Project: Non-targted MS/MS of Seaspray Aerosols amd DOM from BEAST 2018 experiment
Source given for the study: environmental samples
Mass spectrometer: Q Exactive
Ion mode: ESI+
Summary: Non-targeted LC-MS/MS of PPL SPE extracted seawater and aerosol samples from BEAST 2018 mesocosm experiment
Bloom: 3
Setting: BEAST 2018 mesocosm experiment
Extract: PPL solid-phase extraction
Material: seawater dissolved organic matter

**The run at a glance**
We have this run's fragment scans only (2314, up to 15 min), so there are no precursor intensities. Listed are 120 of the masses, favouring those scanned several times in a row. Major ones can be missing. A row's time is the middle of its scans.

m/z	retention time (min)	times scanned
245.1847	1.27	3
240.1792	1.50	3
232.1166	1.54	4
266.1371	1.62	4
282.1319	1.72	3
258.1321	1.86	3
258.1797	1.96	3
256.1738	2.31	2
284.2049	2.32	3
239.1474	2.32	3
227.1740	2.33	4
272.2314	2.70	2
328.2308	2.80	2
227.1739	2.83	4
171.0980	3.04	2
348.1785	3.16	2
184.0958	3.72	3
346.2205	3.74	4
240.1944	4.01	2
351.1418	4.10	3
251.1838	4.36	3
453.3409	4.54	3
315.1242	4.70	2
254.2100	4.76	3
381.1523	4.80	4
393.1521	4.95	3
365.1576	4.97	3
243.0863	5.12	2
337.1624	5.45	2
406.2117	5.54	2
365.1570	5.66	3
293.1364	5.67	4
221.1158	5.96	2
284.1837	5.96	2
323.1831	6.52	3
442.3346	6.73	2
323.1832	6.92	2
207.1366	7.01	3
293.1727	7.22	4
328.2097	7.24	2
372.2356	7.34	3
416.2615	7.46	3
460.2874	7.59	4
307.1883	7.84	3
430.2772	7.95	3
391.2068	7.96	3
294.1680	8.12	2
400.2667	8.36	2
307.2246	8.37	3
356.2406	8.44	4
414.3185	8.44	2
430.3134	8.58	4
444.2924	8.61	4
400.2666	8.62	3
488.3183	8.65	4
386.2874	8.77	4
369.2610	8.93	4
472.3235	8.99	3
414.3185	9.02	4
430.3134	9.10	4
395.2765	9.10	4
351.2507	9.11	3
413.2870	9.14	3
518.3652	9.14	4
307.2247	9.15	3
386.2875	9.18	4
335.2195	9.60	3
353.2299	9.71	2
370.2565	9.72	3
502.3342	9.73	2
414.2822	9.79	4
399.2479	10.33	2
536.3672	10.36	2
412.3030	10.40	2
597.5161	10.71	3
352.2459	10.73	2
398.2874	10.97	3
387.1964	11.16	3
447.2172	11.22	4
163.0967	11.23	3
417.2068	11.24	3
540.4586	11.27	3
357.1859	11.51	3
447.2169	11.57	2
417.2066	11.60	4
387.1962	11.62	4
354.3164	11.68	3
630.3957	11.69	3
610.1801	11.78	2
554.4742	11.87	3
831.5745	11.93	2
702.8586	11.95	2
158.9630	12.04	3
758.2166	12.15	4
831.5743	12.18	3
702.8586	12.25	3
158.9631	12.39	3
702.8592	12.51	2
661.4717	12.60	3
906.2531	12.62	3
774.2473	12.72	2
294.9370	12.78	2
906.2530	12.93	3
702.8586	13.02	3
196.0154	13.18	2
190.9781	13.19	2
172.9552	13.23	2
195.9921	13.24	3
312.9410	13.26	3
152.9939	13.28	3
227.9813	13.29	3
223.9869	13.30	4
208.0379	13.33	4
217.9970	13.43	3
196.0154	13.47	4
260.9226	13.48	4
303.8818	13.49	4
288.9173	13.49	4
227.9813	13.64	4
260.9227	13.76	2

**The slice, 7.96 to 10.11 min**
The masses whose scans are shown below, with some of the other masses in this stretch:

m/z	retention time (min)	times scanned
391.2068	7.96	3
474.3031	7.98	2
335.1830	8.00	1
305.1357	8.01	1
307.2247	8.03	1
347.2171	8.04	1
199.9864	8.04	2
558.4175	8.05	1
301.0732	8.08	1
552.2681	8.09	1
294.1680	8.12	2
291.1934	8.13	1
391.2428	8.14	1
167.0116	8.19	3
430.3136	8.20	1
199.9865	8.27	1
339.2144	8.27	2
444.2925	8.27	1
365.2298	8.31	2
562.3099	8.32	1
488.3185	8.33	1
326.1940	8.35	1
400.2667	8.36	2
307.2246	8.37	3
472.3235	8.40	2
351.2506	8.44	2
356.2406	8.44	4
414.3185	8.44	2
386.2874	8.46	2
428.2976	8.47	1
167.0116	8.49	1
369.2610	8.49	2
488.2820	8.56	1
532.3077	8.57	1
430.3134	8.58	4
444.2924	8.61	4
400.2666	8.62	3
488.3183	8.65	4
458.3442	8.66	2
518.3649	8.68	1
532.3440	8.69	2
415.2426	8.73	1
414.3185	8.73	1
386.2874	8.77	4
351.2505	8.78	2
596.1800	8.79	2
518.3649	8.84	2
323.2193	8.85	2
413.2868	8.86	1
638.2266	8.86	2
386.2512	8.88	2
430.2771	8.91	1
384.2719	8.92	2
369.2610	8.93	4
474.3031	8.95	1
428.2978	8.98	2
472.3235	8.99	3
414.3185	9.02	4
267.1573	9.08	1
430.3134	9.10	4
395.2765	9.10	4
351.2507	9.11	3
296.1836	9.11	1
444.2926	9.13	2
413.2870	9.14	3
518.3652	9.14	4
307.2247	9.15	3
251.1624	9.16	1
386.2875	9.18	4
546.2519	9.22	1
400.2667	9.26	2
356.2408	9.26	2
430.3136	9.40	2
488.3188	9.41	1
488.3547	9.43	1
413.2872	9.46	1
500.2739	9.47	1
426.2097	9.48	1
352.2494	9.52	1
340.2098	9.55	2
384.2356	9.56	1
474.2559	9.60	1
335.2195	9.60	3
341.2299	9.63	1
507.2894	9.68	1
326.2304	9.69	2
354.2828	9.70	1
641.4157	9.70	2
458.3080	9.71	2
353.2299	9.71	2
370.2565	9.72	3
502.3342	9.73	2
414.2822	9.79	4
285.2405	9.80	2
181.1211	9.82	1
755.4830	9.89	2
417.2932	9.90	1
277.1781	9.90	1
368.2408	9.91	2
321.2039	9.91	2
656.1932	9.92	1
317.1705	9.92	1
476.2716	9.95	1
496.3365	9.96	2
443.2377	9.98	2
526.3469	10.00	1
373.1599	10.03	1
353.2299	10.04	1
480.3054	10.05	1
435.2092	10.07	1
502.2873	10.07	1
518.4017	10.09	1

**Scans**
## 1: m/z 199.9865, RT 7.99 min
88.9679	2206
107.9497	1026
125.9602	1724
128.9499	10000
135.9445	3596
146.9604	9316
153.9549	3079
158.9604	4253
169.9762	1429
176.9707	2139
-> Reads as inorganic or metal-containing ion. Estimated probability 0.80.

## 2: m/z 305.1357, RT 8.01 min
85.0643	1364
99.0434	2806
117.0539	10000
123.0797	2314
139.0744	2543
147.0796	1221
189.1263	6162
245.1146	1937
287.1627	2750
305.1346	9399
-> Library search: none. Candidate ion formulas, none certain: C17H21O5+, score 0.32. Mass differences fit C2H4O2 to 245.1146. Low-mass fragments fit 139.0744 C8H11O2+, 123.0797 C8H11O+, 117.0539 C5H9O3+, 99.0434 C5H7O2+, 85.0643 C5H9O+.

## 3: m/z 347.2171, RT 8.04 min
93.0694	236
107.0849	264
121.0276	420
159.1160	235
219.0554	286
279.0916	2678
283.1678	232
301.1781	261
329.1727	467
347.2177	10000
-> Best ion formula, uncertain: C19H32NaO4+. The call may need more than this one scan.

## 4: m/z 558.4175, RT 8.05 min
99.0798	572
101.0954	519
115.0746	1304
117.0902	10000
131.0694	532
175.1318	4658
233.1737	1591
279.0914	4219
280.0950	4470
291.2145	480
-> [M+NH4]+ of C27H56O10; probably PPG (9), CC(O)COC(C)COC(C)COC(C)COC(C)COC(C)COC(C)COC(C)COC(C)CO or a near isomer. Estimated probability 0.70. Class: Organooxygen compounds.
Candidates for C27H56O10 [M+NH4]+, with the chance of each: 0.40 PPG (9), CC(O)COC(C)COC(C)COC(C)COC(C)COC(C)COC(C)COC(C)COC(C)CO; 0.60 none of these
Assigned peaks: m/z 99.0798 C6H11O+; m/z 101.0954 C6H13O+; m/z 115.0746 C6H11O2+; m/z 117.0902 C6H13O2+; m/z 131.0694 C6H11O3+; m/z 175.1318 C9H19O3+; m/z 233.1737 C12H25O4+; m/z 291.2145 C15H31O5+

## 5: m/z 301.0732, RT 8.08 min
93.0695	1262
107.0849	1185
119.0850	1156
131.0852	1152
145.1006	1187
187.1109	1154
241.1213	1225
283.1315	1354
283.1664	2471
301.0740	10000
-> Best ion formula, uncertain: C18H15NaOP+. This ion alone may not settle the call.

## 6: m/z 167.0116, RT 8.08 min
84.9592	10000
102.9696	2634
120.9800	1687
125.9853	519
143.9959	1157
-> Reads as inorganic or metal-containing ion. Estimated probability 0.80.

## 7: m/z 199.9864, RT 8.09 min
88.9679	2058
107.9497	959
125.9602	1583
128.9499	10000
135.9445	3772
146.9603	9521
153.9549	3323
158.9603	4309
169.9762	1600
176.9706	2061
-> Reads as inorganic or metal-containing ion. Estimated probability 0.80.

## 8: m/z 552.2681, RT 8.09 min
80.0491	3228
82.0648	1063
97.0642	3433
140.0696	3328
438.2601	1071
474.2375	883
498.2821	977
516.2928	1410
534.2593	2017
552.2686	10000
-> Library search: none. Candidate ion formulas, none certain: C29H43ClNO7+, score 0.12; C33H39NNaO5+, score 0.09. Mass differences fit HCl to 516.2928. Low-mass fragments fit 140.0696 C7H10NO2+, 97.0642 C6H9O+, 82.0648 C5H8N+, 80.0491 C5H6N+.

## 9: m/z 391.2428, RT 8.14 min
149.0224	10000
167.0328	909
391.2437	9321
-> Best ion formula, uncertain: C21H36NaO5+. Estimated probability 0.72.
Assigned peaks: m/z 149.0224 C8H5O3+; m/z 167.0328 C8H7O4+; m/z 391.2437 precursor

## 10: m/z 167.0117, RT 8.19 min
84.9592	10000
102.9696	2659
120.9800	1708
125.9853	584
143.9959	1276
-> Reads as inorganic or metal-containing ion. Estimated probability 0.80.

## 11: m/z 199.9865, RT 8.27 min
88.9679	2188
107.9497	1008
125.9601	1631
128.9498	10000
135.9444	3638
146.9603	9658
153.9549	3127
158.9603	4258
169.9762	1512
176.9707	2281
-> Reads as inorganic or metal-containing ion. Estimated probability 0.80.

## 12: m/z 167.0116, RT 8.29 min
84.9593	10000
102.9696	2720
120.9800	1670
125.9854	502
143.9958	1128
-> Reads as inorganic or metal-containing ion. Estimated probability 0.80.

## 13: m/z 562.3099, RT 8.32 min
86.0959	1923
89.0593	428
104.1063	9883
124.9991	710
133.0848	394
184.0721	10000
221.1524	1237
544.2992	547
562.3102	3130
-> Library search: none. Candidate ion formulas, none certain: C27H49NO9P+, score 0.76; C32H45NNaO6+, score 0.14. If right, neutral C27H48NO9P, [M+H]+. If C27H49NO9P+: fragments: 544.2992 C27H47NO8P+, 221.1524 C14H21O2+, 184.0721 C5H15NO4P+, 124.9991 C2H6O4P+, 104.1063 C5H14NO+, 89.0593 C4H9O2+, 86.0959 C5H12N+.

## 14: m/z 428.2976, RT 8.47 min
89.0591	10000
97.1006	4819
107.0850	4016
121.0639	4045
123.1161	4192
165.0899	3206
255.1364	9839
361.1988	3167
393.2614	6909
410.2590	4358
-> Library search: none. Candidate ion formulas, none certain: C23H42NO6+, score 0.27. Mass differences fit H2O + NH3 to 393.2614. Low-mass fragments fit 165.0899 C10H13O2+, 123.1161 C9H15+, 121.0639 C8H9O+, 107.0850 C8H11+, 97.1006 C7H13+, 89.0591 C4H9O2+. Possible markers: 89.0591 (polyethylene glycol unit).

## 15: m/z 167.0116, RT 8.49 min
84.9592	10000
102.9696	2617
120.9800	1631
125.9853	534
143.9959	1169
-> Reads as inorganic or metal-containing ion. Estimated probability 0.80.

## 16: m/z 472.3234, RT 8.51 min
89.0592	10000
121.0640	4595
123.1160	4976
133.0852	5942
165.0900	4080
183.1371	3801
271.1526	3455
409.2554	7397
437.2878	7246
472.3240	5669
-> Ion C25H46NO7+, likely [M+NH4]+ of C25H42O7; structure open. Estimated probability 0.83.
Assigned peaks: m/z 121.0640 C8H9O+; m/z 123.1160 C9H15+; m/z 165.0900 C10H13O2+; m/z 183.1371 C11H19O2+; m/z 271.1526 C14H23O5+; m/z 409.2554 C23H37O6+; m/z 437.2878 C25H41O6+ (H2O + NH3 lost); m/z 472.3240 precursor

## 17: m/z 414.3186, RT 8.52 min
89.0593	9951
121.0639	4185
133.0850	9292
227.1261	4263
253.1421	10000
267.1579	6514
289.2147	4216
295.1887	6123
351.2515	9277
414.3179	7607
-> Ion C23H44NO5+, likely [M+NH4]+ of C23H40O5; structure open. Estimated probability 0.98.
Assigned peaks: m/z 121.0639 C8H9O+; m/z 227.1261 C12H19O4+ (C11H25NO lost); m/z 351.2515 C21H35O4+; m/z 414.3179 precursor

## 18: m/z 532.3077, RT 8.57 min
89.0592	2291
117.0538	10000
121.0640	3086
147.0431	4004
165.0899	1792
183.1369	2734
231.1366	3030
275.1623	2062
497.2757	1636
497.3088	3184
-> Ion C26H46NO10+, likely [M+NH4]+ of C26H42O10; structure open. Estimated probability 0.90.
Assigned peaks: m/z 89.0592 C4H9O2+; m/z 117.0538 C5H9O3+; m/z 121.0640 C8H9O+; m/z 147.0431 C9H7O2+; m/z 165.0899 C10H13O2+; m/z 183.1369 C11H19O2+; m/z 231.1366 C15H19O2+; m/z 275.1623 C17H23O3+

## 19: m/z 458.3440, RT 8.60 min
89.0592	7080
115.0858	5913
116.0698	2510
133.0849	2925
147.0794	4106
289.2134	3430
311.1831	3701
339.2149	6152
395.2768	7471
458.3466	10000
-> The ion is C25H48NO6+. A better scan would help confirm this. Estimated probability 0.97.
Assigned peaks: m/z 147.0794 C10H11O+; m/z 395.2768 C23H39O5+; m/z 458.3466 precursor

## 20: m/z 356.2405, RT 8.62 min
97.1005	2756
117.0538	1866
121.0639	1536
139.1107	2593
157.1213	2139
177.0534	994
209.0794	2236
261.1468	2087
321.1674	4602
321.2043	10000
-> Ion C19H34NO5+, likely [M+NH4]+ of C19H30O5; structure open. Estimated probability 0.78.
Assigned peaks: m/z 97.1005 C7H13+; m/z 117.0538 C5H9O3+; m/z 121.0639 C8H9O+; m/z 139.1107 C9H15O+; m/z 157.1213 C9H17O2+ (C10H17NO3 lost); m/z 177.0534 C10H9O3+; m/z 261.1468 C16H21O3+; m/z 321.2043 C19H29O4+ (H2O + NH3 lost)

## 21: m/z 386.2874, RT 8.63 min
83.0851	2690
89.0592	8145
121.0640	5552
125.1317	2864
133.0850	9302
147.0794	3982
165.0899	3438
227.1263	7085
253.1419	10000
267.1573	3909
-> Ion C21H40NO5+, likely [M+NH4]+ of C21H36O5; structure open. Estimated probability 1.00.
Assigned peaks: m/z 83.0851 C6H11+; m/z 121.0640 C8H9O+; m/z 125.1317 C9H17+; m/z 147.0794 C10H11O+; m/z 165.0899 C10H13O2+; m/z 227.1263 C12H19O4+ (C9H21NO lost)

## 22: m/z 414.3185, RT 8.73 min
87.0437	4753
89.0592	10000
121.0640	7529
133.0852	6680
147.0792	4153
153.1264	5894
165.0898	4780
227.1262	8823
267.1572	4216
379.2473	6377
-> Ion C23H44NO5+, likely [M+NH4]+ of C23H40O5; structure open. Estimated probability 0.90.
Assigned peaks: m/z 87.0437 C4H7O2+; m/z 121.0640 C8H9O+; m/z 147.0792 C10H11O+; m/z 153.1264 C10H17O+; m/z 165.0898 C10H13O2+; m/z 227.1262 C12H19O4+ (C11H25NO lost)

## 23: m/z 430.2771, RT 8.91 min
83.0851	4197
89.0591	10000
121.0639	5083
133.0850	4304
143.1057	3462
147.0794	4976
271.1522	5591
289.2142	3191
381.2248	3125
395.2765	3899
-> Ion C22H40NO7+, likely [M+NH4]+ of C22H36O7; structure open. Estimated probability 0.87.
Assigned peaks: m/z 83.0851 C6H11+; m/z 89.0591 C4H9O2+; m/z 121.0639 C8H9O+; m/z 133.0850 C6H13O3+; m/z 143.1057 C8H15O2+; m/z 147.0794 C10H11O+; m/z 271.1522 C14H23O5+ (C8H17NO2 lost); m/z 289.2142 C19H29O2+; m/z 381.2248 C21H33O6+

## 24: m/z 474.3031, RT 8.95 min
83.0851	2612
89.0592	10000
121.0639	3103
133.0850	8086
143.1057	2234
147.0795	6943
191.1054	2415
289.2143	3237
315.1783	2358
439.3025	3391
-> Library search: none. Candidate ion formulas, none certain: C24H44NO8+, score 0.66. If right, neutral C24H40O8, [M+NH4]+. If C24H44NO8+: peaks explained: 315.1783 C16H27O6+, 191.1054 C12H15O2+, 147.0795 C10H11O+, 143.1057 C8H15O2+, 133.0850 C6H13O3+, 121.0639 C8H9O+, 89.0592 C4H9O2+, 83.0851 C6H11+.

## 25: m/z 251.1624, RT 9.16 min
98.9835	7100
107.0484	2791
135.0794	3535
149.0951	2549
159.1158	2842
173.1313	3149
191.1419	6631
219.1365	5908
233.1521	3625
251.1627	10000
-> Ion C15H23O3+, likely [M+H]+ of C15H22O3; structure open. Estimated probability 0.88.
Assigned peaks: m/z 107.0484 C7H7O+ (C8H16O2 lost); m/z 135.0794 C9H11O+ (C6H12O2 lost); m/z 149.0951 C10H13O+ (C5H10O2 lost); m/z 159.1158 C12H15+ (C3H8O3 lost); m/z 173.1313 C13H17+ (C2H6O3 lost); m/z 191.1419 C13H19O+ (C2H4O2 lost); m/z 219.1365 C14H19O2+ (CH4O lost); m/z 233.1521 C15H21O2+ (H2O lost); m/z 251.1627 precursor

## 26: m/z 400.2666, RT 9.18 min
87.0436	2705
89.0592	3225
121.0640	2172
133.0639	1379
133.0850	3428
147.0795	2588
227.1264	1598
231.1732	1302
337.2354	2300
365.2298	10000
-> Ion C21H38NO6+, likely [M+NH4]+ of C21H34O6; structure open. Estimated probability 0.84.
Assigned peaks: m/z 87.0436 C4H7O2+; m/z 121.0640 C8H9O+; m/z 133.0639 C9H9O+; m/z 147.0795 C10H11O+; m/z 227.1264 C12H19O4+ (C9H19NO2 lost); m/z 337.2354 C20H33O4+ (CH5NO2 lost); m/z 365.2298 C21H33O5+ (H2O + NH3 lost)

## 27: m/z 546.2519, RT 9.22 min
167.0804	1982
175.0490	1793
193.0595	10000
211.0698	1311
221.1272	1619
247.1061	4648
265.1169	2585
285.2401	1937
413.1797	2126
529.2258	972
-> Ion C26H36N5O8+, likely [M+NH4]+ of C26H32N4O8; structure open. Estimated probability 0.82. Class: Benzene and substituted derivatives.
Assigned peaks: m/z 167.0804 C8H11N2O2+; m/z 175.0490 C9H7N2O2+; m/z 193.0595 C9H9N2O3+; m/z 211.0698 C9H11N2O4+; m/z 221.1272 C12H17N2O2+; m/z 247.1061 C13H15N2O3+; m/z 265.1169 C13H17N2O4+; m/z 413.1797 C21H25N4O5+ (C5H11NO3 lost); m/z 529.2258 C26H33N4O8+ (NH3 lost)

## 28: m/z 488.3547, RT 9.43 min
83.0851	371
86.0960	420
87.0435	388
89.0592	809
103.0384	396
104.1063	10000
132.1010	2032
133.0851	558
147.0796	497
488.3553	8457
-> The ion is C26H50NO7+. Estimated probability 0.97. Class: Phenol ethers. A better scan would help confirm this.
Assigned peaks: m/z 147.0796 C10H11O+; m/z 488.3553 precursor

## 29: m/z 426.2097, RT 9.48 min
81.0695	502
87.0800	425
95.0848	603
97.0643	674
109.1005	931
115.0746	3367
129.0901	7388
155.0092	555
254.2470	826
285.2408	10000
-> Ion C21H32NO8+, likely [M+NH4]+ of C21H28O8; structure open. This ion alone may not settle the call. Estimated probability 0.79.
Assigned peaks: m/z 81.0695 C6H9+; m/z 87.0800 C5H11O+; m/z 95.0848 C7H11+; m/z 97.0643 C6H9O+; m/z 109.1005 C8H13+; m/z 115.0746 C6H11O2+; m/z 129.0901 C7H13O2+

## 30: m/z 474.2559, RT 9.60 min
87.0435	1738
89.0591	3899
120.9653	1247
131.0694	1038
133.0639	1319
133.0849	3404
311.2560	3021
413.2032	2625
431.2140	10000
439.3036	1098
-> A weak lead: LPE 16:1, C21H42NO7P, [M+Na]+. Estimated probability 0.53.
Assigned peaks: m/z 87.0435 C4H7O2+; m/z 89.0591 C4H9O2+; m/z 131.0694 C6H11O3+; m/z 133.0639 C9H9O+; m/z 133.0849 C6H13O3+; m/z 311.2560 C19H35O3+ (C2H7NNaO4P lost); m/z 413.2032 C19H35NaO6P+ (C2H7NO lost); m/z 431.2140 C19H37NaO7P+ (C2H5N lost)

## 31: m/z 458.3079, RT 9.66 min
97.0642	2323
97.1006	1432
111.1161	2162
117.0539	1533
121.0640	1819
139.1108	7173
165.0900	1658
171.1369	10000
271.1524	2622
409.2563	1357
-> Ion C24H44NO7+, likely [M+NH4]+ of C24H40O7; structure open. Estimated probability 0.99.
Assigned peaks: m/z 97.0642 C6H9O+; m/z 97.1006 C7H13+; m/z 111.1161 C8H15+; m/z 117.0539 C5H9O3+; m/z 121.0640 C8H9O+; m/z 139.1108 C9H15O+; m/z 165.0900 C10H13O2+; m/z 171.1369 C10H19O2+; m/z 271.1524 C14H23O5+ (C10H21NO2 lost); m/z 409.2563 C23H37O6+

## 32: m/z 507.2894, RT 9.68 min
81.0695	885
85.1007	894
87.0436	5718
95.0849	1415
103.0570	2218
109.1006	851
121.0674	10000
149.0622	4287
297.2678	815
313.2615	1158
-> Best ion formula, uncertain: C26H44NaO8+. This ion alone may not settle the call.

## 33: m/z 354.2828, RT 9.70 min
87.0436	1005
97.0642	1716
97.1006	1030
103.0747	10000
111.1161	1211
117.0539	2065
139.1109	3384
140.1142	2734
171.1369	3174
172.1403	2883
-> Best ion formula, uncertain: C17H40NO6+. The call may need more than this one scan. Estimated probability 0.60.
Candidates for C17H36O6 [M+NH4]+, with the chance of each: 0.09 CCOCC(C)OCC(C)OCC(C)OCC(C)OCC(C)O; 0.03 CCOC(C)COC(C)COC(C)COC(C)COC(C)CO; 0.88 none of these
Assigned peaks: m/z 87.0436 C4H7O2+; m/z 97.0642 C6H9O+; m/z 97.1006 C7H13+; m/z 103.0747 C5H11O2+; m/z 111.1161 C8H15+; m/z 117.0539 C5H9O3+; m/z 139.1109 C9H15O+; m/z 171.1369 C10H19O2+

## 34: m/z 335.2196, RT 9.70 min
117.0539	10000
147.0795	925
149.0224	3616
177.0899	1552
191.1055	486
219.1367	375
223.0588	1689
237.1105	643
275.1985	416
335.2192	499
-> The ion is C20H31O4+. Estimated probability 1.00.
Assigned peaks: m/z 117.0539 C5H9O3+; m/z 147.0795 C10H11O+ (C10H20O3 lost); m/z 149.0224 C8H5O3+ (C12H26O lost); m/z 177.0899 C11H13O2+ (C9H18O2 lost); m/z 191.1055 C12H15O2+ (C8H16O2 lost); m/z 237.1105 C13H17O4+ (C7H14 lost); m/z 275.1985 C18H27O2+ (C2H4O2 lost); m/z 335.2192 precursor

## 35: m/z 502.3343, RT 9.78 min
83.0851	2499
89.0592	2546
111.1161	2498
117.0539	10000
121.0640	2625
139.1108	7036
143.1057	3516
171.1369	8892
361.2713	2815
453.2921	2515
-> Ion C26H48NO8+, likely [M+NH4]+ of C26H44O8; structure open. Estimated probability 0.99.
Assigned peaks: m/z 83.0851 C6H11+; m/z 89.0592 C4H9O2+; m/z 111.1161 C8H15+; m/z 117.0539 C5H9O3+; m/z 121.0640 C8H9O+; m/z 139.1108 C9H15O+; m/z 143.1057 C8H15O2+; m/z 171.1369 C10H19O2+; m/z 361.2713 C23H37O3+

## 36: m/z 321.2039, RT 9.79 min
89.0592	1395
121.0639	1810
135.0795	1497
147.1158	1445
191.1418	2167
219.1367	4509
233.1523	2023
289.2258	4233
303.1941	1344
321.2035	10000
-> The ion is C19H29O4+. Estimated probability 0.99.
Assigned peaks: m/z 121.0639 C8H9O+; m/z 135.0795 C9H11O+ (C10H18O3 lost); m/z 147.1158 C11H15+ (C8H14O4 lost); m/z 191.1418 C13H19O+ (C6H10O3 lost); m/z 219.1367 C14H19O2+ (C5H10O2 lost); m/z 233.1523 C15H21O2+ (C4H8O2 lost); m/z 303.1941 C19H27O3+ (H2O lost); m/z 321.2035 precursor

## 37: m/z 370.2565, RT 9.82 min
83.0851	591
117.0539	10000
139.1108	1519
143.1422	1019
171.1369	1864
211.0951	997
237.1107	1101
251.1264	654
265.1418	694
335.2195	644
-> Ion C20H36NO5+, likely [M+NH4]+ of C20H32O5; structure open. Estimated probability 0.98.
Assigned peaks: m/z 83.0851 C6H11+; m/z 117.0539 C5H9O3+; m/z 139.1108 C9H15O+; m/z 143.1422 C9H19O+; m/z 171.1369 C10H19O2+ (C10H17NO3 lost); m/z 211.0951 C11H15O4+ (C9H21NO lost); m/z 335.2195 C20H31O4+ (H2O + NH3 lost)

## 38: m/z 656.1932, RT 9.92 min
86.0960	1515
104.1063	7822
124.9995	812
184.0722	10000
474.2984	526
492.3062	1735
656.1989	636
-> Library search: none. No formula scored well. Low-mass fragments fit 104.1063 C5H14NO+, 86.0960 C5H12N+. Possible markers: 104.1063 (choline).

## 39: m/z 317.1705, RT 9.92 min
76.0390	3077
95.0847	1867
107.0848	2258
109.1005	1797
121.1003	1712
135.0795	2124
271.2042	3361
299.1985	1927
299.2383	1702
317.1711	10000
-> Best ion formula, uncertain: C12H30O7P+. This ion alone may not settle the call. Estimated probability 0.63.
Assigned peaks: m/z 95.0847 C7H11+; m/z 107.0848 C8H11+; m/z 109.1005 C8H13+; m/z 121.1003 C9H13+; m/z 135.0795 C9H11O+; m/z 317.1711 precursor

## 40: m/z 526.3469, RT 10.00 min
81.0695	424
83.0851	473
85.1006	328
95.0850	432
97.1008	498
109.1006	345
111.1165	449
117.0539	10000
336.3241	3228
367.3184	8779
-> A weak lead: LPE 20:0;O, C25H52NO8P, [M+H]+. Estimated probability 0.76.
Assigned peaks: m/z 81.0695 C6H9+; m/z 83.0851 C6H11+; m/z 95.0850 C7H11+; m/z 97.1008 C7H13+; m/z 111.1165 C8H15+; m/z 117.0539 C5H9O3+; m/z 336.3241 C22H42NO+; m/z 367.3184 C23H43O3+

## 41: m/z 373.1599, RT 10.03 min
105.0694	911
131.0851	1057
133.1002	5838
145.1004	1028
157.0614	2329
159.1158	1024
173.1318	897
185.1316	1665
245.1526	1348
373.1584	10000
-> Best ion formula, uncertain: C19H26NaO6+. Estimated probability 0.80.
Assigned peaks: m/z 105.0694 C8H9+; m/z 131.0851 C10H11+; m/z 133.1002 C10H13+; m/z 145.1004 C11H13+; m/z 157.0614 C9H10NaO+; m/z 159.1158 C12H15+; m/z 173.1318 C13H17+; m/z 185.1316 C14H17+ (C5H9NaO6 lost); m/z 245.1526 C16H21O2+ (C3H5NaO4 lost); m/z 373.1584 precursor

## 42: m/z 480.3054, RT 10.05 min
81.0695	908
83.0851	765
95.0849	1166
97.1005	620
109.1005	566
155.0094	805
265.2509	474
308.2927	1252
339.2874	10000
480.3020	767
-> lysophosphatidylethanolamine; LPE 18:1; C23H46NO7P; [M+H]+.
Assigned peaks: m/z 81.0695 C6H9+; m/z 83.0851 C6H11+; m/z 95.0849 C7H11+; m/z 97.1005 C7H13+; m/z 109.1005 C8H13+; m/z 155.0094 C3H8O5P+; m/z 265.2509 C18H33O+; m/z 308.2927 C20H38NO+ (C3H9O6P lost); m/z 339.2874 C21H39O3+ (C2H8NO4P lost); m/z 480.3020 precursor

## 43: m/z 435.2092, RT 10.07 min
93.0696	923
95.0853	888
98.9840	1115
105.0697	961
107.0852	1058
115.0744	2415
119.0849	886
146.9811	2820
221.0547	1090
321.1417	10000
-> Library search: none. Candidate ion formulas, none certain: C18H37NaO8P+, score 0.41. Low-mass fragments fit 119.0849 C9H11+, 115.0744 C6H11O2+, 107.0852 C8H11+, 105.0697 C8H9+, 95.0853 C7H11+, 93.0696 C7H9+.

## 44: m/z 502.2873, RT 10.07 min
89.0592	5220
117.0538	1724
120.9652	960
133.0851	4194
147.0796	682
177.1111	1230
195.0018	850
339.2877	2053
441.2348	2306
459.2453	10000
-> Elutes with scan 42, and the two masses fit one molecule, C23H46NO7P, as [M+H]+ there and [M+Na]+ here. The ion is then C23H46NNaO7P+.
Assigned peaks: m/z 89.0592 C4H9O2+; m/z 117.0538 C5H9O3+; m/z 133.0851 C6H13O3+; m/z 147.0796 C10H11O+; m/z 177.1111 C8H17O4+; m/z 195.0018 C3H9NaO6P+; m/z 339.2877 C21H39O3+ (C2H7NNaO4P lost); m/z 441.2348 C21H39NaO6P+ (C2H7NO lost); m/z 459.2453 C21H41NaO7P+ (C2H5N lost)

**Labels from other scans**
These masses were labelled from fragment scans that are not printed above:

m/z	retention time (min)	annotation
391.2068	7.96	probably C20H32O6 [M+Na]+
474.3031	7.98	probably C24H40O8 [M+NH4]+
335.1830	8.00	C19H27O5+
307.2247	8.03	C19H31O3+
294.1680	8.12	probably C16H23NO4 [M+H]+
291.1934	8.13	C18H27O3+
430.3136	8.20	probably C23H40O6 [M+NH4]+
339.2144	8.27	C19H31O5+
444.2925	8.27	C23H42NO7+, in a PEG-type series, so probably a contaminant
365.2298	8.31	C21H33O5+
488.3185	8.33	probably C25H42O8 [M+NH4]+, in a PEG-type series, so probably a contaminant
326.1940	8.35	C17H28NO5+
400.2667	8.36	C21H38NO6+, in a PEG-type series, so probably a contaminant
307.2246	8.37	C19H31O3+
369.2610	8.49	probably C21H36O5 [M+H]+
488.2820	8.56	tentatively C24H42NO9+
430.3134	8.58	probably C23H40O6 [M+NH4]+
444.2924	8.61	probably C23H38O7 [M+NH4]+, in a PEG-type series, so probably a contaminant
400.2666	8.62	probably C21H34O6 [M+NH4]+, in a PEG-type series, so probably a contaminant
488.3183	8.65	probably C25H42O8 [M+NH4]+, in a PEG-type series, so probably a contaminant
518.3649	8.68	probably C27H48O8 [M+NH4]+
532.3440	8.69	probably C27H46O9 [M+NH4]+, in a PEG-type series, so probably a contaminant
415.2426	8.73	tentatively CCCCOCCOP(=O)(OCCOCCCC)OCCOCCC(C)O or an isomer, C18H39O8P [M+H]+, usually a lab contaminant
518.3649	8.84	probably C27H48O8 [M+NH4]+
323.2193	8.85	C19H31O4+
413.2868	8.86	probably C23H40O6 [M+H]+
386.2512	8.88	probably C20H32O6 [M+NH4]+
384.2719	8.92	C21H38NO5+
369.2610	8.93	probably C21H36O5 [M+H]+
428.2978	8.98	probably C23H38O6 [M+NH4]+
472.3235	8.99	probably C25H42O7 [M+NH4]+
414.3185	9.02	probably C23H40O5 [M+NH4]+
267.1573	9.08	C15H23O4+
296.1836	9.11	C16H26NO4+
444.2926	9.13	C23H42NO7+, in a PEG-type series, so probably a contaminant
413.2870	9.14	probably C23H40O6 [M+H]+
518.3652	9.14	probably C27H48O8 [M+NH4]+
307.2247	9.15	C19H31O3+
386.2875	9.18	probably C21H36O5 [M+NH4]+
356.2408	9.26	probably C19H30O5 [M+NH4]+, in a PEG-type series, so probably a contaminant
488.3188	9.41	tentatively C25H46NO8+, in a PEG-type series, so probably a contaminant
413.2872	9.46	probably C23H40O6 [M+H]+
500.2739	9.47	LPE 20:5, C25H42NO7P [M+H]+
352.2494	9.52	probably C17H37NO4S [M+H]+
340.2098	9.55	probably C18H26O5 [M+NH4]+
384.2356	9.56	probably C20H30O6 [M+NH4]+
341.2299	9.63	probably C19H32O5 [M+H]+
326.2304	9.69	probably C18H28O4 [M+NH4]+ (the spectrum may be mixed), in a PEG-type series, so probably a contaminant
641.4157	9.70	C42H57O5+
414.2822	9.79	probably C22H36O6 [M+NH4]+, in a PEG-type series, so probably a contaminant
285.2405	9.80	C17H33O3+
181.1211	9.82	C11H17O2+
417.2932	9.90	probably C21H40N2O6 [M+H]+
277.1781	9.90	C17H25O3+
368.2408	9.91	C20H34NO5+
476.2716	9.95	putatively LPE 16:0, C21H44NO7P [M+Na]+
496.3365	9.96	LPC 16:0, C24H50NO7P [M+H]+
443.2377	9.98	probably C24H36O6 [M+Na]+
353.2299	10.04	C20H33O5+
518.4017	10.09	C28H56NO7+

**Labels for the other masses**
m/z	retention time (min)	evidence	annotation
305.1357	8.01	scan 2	no label
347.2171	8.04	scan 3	tentatively C19H32NaO4+
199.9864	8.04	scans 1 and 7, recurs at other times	probably an inorganic or metal-containing ion (perhaps background, or a peak's tail)
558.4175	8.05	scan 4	likely PPG (9) or an isomer, C27H56O10 [M+NH4]+, usually a lab contaminant
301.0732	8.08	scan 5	tentatively C18H15NaOP+
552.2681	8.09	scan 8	no label
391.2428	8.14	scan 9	tentatively C21H36NaO5+
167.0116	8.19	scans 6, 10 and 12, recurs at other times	probably an inorganic or metal-containing ion (perhaps background, or a peak's tail)
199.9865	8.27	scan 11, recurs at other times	probably an inorganic or metal-containing ion (perhaps background, or a peak's tail)
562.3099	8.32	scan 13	no label
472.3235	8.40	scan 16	probably C25H42O7 [M+NH4]+
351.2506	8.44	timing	probably [M+H-H2O]+ of the molecule that gives 369.2610 (C21H36O5)
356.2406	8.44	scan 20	probably C19H30O5 [M+NH4]+, in a PEG-type series, so probably a contaminant
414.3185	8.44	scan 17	probably C23H40O5 [M+NH4]+
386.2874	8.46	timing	probably [M+NH4]+ of the molecule that gives 369.2610 (C21H36O5)
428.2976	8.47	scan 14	no label
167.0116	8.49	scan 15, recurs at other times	probably an inorganic or metal-containing ion (perhaps background, or a peak's tail)
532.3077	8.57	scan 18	probably C26H42O10 [M+NH4]+
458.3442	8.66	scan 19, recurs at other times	probably C25H48NO6+ (perhaps background, or a peak's tail)
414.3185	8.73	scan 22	probably C23H40O5 [M+NH4]+
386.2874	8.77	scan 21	probably C21H36O5 [M+NH4]+
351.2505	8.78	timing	probably [M+H-H2O]+ of the molecule that gives 386.2874 (C21H36O5)
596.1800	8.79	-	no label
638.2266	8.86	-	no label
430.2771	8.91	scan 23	probably C22H36O7 [M+NH4]+
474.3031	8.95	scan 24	no label
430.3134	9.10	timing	probably [M+NH4]+ of the molecule that gives 413.2870 (C23H40O6)
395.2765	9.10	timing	probably [M+H-H2O]+ of the molecule that gives 413.2870 (C23H40O6)
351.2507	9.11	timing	probably [M+H-H2O]+ of the molecule that gives 386.2875 (C21H36O5)
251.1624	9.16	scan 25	probably C15H22O3 [M+H]+
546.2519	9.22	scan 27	probably C26H32N4O8 [M+NH4]+
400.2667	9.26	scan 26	probably C21H34O6 [M+NH4]+, in a PEG-type series, so probably a contaminant
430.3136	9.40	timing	probably [M+NH4]+ of the molecule that gives 413.2872 (C23H40O6)
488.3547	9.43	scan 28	probably C26H50NO7+
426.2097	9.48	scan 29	probably C21H28O8 [M+NH4]+
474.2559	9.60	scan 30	tentatively LPE 16:1, C21H42NO7P [M+Na]+
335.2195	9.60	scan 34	C20H31O4+
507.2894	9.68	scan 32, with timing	probably [M+Na]+ of the molecule that gives 502.3342 (C26H44O8), in a PEG-type series, so probably a contaminant
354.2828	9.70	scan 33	tentatively C17H40NO6+
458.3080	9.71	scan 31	probably C24H40O7 [M+NH4]+, in a PEG-type series, so probably a contaminant
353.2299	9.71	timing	probably [M+H]+ of the molecule that gives 370.2565 (C20H32O5), in a PEG-type series, so probably a contaminant
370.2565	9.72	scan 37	probably C20H32O5 [M+NH4]+, in a PEG-type series, so probably a contaminant
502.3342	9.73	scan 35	probably C26H44O8 [M+NH4]+, in a PEG-type series, so probably a contaminant
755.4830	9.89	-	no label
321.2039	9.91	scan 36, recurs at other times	C19H29O4+ (perhaps background, or a peak's tail)
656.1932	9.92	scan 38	no label
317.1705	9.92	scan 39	tentatively C12H30O7P+
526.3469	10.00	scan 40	tentatively LPE 20:0;O, C25H52NO8P [M+H]+
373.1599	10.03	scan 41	tentatively C19H26NaO6+
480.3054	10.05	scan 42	LPE 18:1, C23H46NO7P [M+H]+
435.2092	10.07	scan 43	no label
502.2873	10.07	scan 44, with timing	probably [M+Na]+ of the molecule that gives 480.3054 (LPE 18:1)

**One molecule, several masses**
- At 8.49 min, 3 masses probably come from one molecule, C21H36O5: 369.2610 [M+H]+, 386.2874 [M+NH4]+ and 351.2506 [M+H-H2O]+.
- At 8.77 min, 2 masses probably come from one molecule, C21H36O5: 386.2874 [M+NH4]+ and 351.2505 [M+H-H2O]+.
- At 9.14 min, 3 masses probably come from one molecule, C23H40O6: 413.2870 [M+H]+, 430.3134 [M+NH4]+ and 395.2765 [M+H-H2O]+.
- At 9.18 min, 2 masses probably come from one molecule, C21H36O5: 386.2875 [M+NH4]+ and 351.2507 [M+H-H2O]+.
- At 9.46 min, 2 masses probably come from one molecule, C23H40O6: 413.2872 [M+H]+ and 430.3136 [M+NH4]+.
- At 9.72 min, 2 masses probably come from one molecule, C20H32O5, in a PEG-type series, so probably a contaminant: 370.2565 [M+NH4]+ and 353.2299 [M+H]+.
- At 9.73 min, 2 masses probably come from one molecule, C26H44O8, in a PEG-type series, so probably a contaminant: 502.3342 [M+NH4]+ and 507.2894 [M+Na]+.
- At 10.05 min, 2 masses probably come from one molecule, LPE 18:1 (C23H46NO7P): 480.3054 [M+H]+ and 502.2873 [M+Na]+.